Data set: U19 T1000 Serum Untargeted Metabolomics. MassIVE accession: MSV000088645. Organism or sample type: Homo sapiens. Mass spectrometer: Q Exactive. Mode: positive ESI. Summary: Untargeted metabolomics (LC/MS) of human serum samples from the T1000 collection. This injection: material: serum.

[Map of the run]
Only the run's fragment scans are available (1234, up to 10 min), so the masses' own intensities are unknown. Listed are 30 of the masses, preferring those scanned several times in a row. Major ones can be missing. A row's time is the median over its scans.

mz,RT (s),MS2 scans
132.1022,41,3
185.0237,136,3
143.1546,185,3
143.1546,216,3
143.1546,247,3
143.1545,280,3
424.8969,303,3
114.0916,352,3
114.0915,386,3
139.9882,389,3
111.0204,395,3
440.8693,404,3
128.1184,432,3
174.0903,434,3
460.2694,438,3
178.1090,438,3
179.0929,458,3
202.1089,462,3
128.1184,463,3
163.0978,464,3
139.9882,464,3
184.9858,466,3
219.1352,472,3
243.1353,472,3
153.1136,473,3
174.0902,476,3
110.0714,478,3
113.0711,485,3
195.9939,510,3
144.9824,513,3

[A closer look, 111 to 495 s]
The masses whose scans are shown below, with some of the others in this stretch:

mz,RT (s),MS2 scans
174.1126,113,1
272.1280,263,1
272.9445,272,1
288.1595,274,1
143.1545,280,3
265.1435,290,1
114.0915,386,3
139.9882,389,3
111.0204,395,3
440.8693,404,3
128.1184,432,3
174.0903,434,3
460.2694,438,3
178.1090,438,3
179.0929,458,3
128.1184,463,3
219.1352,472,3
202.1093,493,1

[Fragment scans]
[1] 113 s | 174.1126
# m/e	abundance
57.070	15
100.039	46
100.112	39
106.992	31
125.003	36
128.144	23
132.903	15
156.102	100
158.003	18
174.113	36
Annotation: Ion C8H16NO3+, likely [M+H]+ of C8H15NO3; structure open. Confidence 0.83.
Peak formulas, by exact mass:
  m/z 57.070 C4H9+
  m/z 100.039 C4H6NO2+
  m/z 100.112 C6H14N+
  m/z 156.102 C8H14NO2+
  m/z 174.113 precursor

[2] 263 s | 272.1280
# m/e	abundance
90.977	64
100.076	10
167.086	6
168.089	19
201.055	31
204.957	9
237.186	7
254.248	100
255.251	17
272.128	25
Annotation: Composition C16H18NO3+; not identified further. A better scan would help confirm this. Much of the strong signal is not assigned to this ion.

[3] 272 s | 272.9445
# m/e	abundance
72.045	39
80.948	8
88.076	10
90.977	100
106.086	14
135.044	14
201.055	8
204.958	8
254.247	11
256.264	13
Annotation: Low-mass fragments fit 72.045 C3H6NO+.

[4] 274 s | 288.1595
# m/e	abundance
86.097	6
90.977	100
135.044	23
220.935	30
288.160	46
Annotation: Composition C17H22NO3+; not identified further. Much of the strong signal is not assigned to this ion.

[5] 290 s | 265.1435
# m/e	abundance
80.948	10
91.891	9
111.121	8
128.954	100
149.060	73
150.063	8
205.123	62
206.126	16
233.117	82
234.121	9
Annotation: Composition C15H21O4+; not identified further. Confidence 0.98. Class: Organooxygen compounds. A better scan would help confirm this.
Peak formulas, by exact mass:
  m/z 149.060 C9H9O2+
  m/z 205.123 C13H17O2+
  m/z 233.117 C14H17O3+

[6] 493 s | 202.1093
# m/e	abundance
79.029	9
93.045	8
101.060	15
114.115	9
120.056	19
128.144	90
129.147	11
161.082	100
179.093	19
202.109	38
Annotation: Composition C10H12N5+; not identified further.

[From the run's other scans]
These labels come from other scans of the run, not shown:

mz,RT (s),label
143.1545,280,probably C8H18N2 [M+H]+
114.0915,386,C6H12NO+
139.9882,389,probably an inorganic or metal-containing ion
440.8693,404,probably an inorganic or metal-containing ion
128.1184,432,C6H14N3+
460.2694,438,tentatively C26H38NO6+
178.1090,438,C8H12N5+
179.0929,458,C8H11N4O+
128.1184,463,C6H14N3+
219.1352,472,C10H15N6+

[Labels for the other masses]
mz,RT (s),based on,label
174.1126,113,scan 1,probably C8H15NO3 [M+H]+
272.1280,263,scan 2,probably C16H18NO3+ (the spectrum may be mixed)
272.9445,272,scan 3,unknown
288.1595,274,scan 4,probably C17H22NO3+ (the spectrum may be mixed)
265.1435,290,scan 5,probably C15H21O4+
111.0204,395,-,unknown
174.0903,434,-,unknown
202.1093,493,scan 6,probably C10H12N5+